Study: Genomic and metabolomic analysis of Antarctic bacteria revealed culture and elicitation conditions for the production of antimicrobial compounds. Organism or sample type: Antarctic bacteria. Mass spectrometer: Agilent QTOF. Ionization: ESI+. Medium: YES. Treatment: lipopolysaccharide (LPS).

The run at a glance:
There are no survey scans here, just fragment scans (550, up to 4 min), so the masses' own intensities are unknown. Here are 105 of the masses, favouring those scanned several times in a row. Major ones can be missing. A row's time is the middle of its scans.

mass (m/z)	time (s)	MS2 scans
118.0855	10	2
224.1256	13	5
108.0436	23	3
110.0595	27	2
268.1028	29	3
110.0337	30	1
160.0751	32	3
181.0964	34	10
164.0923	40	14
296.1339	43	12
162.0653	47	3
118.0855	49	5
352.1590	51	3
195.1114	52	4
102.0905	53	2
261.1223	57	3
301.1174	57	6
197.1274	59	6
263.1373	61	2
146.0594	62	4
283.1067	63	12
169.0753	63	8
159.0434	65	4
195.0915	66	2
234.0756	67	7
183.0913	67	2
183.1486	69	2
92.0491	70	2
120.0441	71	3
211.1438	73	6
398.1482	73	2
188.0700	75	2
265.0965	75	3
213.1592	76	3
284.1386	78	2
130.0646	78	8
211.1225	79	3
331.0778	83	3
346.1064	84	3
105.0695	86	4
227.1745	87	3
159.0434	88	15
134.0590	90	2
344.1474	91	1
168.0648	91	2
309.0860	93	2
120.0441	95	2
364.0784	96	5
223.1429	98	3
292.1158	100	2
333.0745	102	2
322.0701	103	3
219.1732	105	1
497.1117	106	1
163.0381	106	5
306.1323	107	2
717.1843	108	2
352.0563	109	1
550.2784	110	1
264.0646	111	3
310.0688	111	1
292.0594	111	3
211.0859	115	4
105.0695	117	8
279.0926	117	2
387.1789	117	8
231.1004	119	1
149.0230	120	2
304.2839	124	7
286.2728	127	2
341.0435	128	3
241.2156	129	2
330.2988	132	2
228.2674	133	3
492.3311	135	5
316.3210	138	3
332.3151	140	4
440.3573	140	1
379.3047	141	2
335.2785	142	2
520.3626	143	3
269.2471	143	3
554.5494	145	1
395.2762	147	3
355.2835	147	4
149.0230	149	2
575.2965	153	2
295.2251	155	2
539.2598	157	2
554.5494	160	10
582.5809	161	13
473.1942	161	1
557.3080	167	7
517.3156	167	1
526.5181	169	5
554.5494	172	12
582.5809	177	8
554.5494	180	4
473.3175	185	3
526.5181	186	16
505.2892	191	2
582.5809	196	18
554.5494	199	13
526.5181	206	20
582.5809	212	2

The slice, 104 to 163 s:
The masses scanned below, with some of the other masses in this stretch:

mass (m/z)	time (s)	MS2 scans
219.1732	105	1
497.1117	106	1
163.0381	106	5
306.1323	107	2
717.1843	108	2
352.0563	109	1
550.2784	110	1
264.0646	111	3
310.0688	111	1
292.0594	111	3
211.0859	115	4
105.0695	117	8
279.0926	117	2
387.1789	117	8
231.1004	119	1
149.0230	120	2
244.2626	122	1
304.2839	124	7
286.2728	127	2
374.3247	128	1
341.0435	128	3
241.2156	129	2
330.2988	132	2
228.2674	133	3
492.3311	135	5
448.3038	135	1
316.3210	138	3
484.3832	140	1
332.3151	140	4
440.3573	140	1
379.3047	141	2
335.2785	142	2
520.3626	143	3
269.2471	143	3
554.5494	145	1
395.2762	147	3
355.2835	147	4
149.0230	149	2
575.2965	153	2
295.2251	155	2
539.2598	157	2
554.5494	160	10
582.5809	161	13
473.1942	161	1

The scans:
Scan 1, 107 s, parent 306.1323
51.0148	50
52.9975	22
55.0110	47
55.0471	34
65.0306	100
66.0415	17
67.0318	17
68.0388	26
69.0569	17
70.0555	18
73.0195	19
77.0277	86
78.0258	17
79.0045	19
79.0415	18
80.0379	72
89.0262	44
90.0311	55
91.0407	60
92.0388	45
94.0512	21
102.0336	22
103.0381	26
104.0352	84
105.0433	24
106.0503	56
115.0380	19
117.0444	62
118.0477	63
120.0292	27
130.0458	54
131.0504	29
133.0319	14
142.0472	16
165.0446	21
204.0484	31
Fragments with one fitting formula: 103.0381 C4H7O3+.

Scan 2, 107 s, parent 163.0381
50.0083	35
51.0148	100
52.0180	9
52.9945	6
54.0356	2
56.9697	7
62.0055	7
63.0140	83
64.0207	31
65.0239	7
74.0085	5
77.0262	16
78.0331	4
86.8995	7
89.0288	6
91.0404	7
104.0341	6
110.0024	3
Best ion formula, uncertain: C9H7O3+. This scan alone may not settle the call. Much of the strong signal is not assigned to this ion.

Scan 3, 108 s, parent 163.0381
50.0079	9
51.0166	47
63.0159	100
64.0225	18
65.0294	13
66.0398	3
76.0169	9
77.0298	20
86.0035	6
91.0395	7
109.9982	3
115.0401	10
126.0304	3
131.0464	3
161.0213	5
Best ion formula, uncertain: C9H7O3+. This scan alone may not settle the call. Much of the strong signal is not assigned to this ion.

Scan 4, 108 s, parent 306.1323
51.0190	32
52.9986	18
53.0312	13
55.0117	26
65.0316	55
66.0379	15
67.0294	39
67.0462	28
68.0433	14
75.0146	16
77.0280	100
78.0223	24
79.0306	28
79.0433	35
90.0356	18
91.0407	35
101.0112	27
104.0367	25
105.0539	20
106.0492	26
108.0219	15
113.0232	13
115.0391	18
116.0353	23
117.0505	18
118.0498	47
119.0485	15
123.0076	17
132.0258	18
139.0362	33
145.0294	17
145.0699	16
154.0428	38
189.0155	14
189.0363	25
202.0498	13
Fragments with one fitting formula: 113.0232 C5H5O3+, 106.0492 C3H8NO3+, 105.0539 C4H9O3+, 67.0294 C3H3N2+.

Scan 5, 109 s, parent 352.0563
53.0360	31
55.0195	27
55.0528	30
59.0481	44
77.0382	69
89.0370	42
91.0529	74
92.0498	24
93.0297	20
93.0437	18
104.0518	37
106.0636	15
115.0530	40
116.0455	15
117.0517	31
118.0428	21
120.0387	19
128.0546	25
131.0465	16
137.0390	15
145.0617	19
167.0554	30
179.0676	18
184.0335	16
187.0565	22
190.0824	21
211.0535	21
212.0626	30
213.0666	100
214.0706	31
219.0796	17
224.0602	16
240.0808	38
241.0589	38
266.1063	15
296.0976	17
Fragments with one fitting formula: 92.0498 C6H6N+, 59.0481 C3H7O+, 55.0528 C4H7+.

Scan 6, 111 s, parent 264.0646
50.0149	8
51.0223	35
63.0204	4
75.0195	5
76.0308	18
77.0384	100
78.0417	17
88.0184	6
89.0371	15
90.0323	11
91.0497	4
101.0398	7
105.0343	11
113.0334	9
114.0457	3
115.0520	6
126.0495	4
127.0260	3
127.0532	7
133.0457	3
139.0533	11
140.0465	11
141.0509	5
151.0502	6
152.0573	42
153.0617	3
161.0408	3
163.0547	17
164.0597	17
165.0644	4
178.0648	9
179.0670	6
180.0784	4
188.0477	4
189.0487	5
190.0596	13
Best ion formula, uncertain: C16H10NO3+.
Peak formulas, by exact mass:
- 51.0223 C4H3+
- 77.0384 C6H5+ (loss of C10H5NO3)
- 89.0371 C7H5+ (loss of C9H5NO3)
- 90.0323 C6H4N+ (loss of C10H6O3)
- 101.0398 C8H5+ (loss of C8H5NO3)
- 105.0343 C7H5O+ (loss of C9H5NO2)
- 127.0532 C10H7+ (loss of C6H3NO3)
- 139.0533 C11H7+ (loss of C5H3NO3)
- 163.0547 C13H7+ (loss of C3H3NO3)
- 178.0648 C13H8N+ (loss of C3H2O3)
- 180.0784 C13H10N+ (loss of C3O3)

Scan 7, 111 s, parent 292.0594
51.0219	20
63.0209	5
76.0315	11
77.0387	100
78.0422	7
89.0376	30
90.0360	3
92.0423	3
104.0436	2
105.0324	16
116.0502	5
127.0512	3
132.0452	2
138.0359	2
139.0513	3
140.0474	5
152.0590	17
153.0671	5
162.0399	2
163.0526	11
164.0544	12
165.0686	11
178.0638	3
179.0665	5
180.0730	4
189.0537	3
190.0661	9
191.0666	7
Fragments with one fitting formula: 77.0387 C6H5+. Candidate ion formulas, none certain: C9H14N3O6S+, score 0.11.

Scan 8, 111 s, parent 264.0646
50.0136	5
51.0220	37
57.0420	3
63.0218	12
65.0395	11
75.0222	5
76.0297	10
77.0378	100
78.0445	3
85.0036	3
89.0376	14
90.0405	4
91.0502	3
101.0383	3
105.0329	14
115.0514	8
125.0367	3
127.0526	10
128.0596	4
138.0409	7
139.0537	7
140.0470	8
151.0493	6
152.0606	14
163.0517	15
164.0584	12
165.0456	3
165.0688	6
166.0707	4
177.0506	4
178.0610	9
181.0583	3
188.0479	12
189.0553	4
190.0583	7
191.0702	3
Best ion formula, uncertain: C16H10NO3+.
Peak formulas, by exact mass:
- 51.0220 C4H3+
- 63.0218 C5H3+
- 77.0378 C6H5+ (loss of C10H5NO3)
- 89.0376 C7H5+ (loss of C9H5NO3)
- 105.0329 C7H5O+ (loss of C9H5NO2)
- 127.0526 C10H7+ (loss of C6H3NO3)
- 139.0537 C11H7+ (loss of C5H3NO3)
- 165.0688 C13H9+ (loss of C3HNO3)

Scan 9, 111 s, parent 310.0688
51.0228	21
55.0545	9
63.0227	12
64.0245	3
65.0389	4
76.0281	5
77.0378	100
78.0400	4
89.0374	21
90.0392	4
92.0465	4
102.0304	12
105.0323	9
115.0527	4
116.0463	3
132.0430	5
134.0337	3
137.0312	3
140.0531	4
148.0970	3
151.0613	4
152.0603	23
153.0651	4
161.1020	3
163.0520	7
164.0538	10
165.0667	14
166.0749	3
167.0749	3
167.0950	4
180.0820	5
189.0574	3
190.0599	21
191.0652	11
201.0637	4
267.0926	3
Fragments with one fitting formula: 55.0545 C4H7+. Candidate ion formulas, none certain: C9H16N3O7S+, score 0.14.

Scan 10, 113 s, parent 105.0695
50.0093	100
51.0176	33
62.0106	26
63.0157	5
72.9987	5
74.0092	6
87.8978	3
Composition C8H9+; not identified further. Much of the strong signal is not assigned to this ion.

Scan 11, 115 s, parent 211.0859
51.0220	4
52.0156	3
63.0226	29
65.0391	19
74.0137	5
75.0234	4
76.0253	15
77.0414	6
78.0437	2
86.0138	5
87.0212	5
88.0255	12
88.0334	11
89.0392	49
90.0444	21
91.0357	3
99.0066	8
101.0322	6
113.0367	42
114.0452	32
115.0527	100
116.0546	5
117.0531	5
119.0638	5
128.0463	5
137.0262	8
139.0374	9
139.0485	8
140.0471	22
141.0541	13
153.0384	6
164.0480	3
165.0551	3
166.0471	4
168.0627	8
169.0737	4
Candidate ion formulas, none certain: C13H11N2O+, score 0.86. Top candidate: [M+H]+ of C13H10N2O. If C13H11N2O+: fragments: 115.0527 C9H7+, 113.0367 C9H5+, 89.0392 C7H5+, 65.0391 C5H5+, 63.0226 C5H3+.

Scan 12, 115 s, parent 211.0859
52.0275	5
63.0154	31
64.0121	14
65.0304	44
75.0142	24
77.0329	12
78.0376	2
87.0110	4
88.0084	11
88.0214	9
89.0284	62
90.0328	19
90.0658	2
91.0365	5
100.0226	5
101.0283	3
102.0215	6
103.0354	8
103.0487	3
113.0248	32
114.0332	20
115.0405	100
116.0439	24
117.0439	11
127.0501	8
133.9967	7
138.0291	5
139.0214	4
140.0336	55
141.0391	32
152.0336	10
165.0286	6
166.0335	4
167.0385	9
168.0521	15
Best ion formula, uncertain: C13H11N2O+. This scan alone may not settle the call. Much of the strong signal is not assigned to this ion.

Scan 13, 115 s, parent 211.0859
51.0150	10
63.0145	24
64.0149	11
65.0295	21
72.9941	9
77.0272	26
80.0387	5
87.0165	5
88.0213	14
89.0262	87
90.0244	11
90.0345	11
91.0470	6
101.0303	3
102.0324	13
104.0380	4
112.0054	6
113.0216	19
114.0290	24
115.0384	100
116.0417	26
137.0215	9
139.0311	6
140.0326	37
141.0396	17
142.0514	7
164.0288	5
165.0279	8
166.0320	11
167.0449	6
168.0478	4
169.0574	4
Best ion formula, uncertain: C13H11N2O+. This scan alone may not settle the call. Much of the strong signal is not assigned to this ion.

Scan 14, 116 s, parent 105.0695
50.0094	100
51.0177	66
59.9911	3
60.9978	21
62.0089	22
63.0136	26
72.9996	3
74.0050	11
Composition C8H9+; not identified further. Much of the strong signal is not assigned to this ion.

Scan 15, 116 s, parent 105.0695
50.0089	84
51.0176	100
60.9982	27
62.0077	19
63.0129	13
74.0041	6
Composition C8H9+; not identified further. Much of the strong signal is not assigned to this ion.

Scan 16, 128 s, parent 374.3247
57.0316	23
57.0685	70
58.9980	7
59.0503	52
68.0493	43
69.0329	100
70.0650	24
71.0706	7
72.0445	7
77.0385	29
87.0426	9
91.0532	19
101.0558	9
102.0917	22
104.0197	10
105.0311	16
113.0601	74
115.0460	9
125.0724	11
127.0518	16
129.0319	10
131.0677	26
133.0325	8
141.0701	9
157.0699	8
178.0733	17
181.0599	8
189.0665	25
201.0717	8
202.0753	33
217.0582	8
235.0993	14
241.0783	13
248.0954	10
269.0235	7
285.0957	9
Candidate ion formulas, none certain: C21H44NO4+, score 0.69. If C21H44NO4+: fragment formulas: 113.0601 C6H9O2+, 91.0532 C7H7+, 87.0426 C4H7O2+, 77.0385 C6H5+, 69.0329 C4H5O+, 59.0503 C3H7O+, 57.0685 C4H9+.

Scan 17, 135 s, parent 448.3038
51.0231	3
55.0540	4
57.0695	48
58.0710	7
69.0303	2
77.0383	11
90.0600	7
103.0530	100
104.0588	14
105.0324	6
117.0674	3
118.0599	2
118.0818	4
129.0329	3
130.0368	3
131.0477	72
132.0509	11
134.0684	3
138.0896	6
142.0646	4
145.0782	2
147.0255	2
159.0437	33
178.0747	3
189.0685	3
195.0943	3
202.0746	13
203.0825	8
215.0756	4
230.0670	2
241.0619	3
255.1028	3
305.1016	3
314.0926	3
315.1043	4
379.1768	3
Best ion formula, uncertain: C26H42NO5+.
Peak formulas, by exact mass:
- 55.0540 C4H7+
- 57.0695 C4H9+
- 77.0383 C6H5+
- 103.0530 C8H7+
- 105.0324 C7H5O+
- 131.0477 C9H7O+
- 138.0896 C8H12NO+
- 159.0437 C10H7O2+

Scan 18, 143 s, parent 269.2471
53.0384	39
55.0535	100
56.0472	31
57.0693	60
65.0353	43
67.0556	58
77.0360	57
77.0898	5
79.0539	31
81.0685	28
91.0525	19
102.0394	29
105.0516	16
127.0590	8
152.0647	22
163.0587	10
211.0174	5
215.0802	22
Composition C17H33O2+; not identified further.
Peak formulas, by exact mass:
- 53.0384 C4H5+
- 55.0535 C4H7+
- 57.0693 C4H9+
- 67.0556 C5H7+
- 79.0539 C6H7+
- 81.0685 C6H9+ (loss of C11H24O2)
- 91.0525 C7H7+

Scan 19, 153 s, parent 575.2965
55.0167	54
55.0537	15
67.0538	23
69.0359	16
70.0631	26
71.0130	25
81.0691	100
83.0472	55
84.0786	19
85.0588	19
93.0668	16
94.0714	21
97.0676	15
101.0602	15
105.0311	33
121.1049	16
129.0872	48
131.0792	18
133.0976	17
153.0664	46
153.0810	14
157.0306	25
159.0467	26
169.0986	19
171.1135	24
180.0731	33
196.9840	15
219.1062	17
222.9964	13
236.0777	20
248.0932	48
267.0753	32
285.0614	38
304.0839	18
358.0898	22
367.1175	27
Fragments with one fitting formula: 71.0130 C3H3O2+, 55.0537 C4H7+, 55.0167 C3H3O+.

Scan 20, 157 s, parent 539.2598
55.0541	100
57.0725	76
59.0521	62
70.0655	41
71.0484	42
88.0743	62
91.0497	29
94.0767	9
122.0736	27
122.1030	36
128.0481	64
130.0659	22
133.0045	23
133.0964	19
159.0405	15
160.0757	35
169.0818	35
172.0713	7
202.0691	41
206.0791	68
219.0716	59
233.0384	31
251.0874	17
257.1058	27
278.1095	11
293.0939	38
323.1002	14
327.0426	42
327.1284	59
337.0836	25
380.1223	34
Fragments with one fitting formula: 88.0743 C4H10NO+, 70.0655 C4H8N+, 55.0541 C4H7+.

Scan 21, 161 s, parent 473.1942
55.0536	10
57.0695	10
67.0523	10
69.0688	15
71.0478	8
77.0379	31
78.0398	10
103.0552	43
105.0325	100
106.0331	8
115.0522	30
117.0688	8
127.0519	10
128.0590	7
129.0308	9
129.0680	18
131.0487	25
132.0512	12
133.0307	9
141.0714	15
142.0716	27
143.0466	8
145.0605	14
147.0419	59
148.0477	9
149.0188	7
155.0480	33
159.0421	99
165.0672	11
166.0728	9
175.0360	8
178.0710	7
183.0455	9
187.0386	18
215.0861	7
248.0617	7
Fragments with one fitting formula: 69.0688 C5H9+, 57.0695 C4H9+, 55.0536 C4H7+.

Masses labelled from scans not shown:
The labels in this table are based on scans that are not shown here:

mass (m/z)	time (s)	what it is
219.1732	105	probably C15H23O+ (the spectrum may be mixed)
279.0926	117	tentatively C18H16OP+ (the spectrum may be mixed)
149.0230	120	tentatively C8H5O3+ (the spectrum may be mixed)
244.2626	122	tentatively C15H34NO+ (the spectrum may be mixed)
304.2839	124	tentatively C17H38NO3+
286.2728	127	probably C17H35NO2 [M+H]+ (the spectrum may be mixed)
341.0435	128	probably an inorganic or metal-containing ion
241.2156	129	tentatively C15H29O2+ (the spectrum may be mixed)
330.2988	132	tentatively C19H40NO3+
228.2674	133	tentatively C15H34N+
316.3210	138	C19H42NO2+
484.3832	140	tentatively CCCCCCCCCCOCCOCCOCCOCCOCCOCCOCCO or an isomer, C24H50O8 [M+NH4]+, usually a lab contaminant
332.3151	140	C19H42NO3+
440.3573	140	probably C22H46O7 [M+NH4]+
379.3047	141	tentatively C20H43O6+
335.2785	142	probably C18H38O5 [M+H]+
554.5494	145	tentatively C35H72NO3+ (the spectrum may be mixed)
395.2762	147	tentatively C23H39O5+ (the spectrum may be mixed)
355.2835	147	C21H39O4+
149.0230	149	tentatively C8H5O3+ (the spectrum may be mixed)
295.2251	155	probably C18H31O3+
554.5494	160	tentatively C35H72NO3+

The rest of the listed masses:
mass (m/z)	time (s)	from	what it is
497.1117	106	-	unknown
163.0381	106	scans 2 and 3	tentatively C9H7O3+ (the spectrum may be mixed)
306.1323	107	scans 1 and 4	unknown
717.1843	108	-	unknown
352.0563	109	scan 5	unknown
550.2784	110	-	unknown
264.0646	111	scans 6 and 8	tentatively C16H10NO3+
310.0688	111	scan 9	unknown
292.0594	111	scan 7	unknown
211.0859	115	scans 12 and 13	tentatively C13H11N2O+ (the spectrum may be mixed)
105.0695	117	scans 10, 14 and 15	probably C8H9+ (the spectrum may be mixed)
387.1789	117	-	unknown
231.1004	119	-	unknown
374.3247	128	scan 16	unknown
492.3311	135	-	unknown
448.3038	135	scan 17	tentatively C26H42NO5+
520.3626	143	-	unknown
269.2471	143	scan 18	C17H33O2+
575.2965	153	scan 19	unknown
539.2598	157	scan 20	unknown
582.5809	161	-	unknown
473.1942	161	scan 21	unknown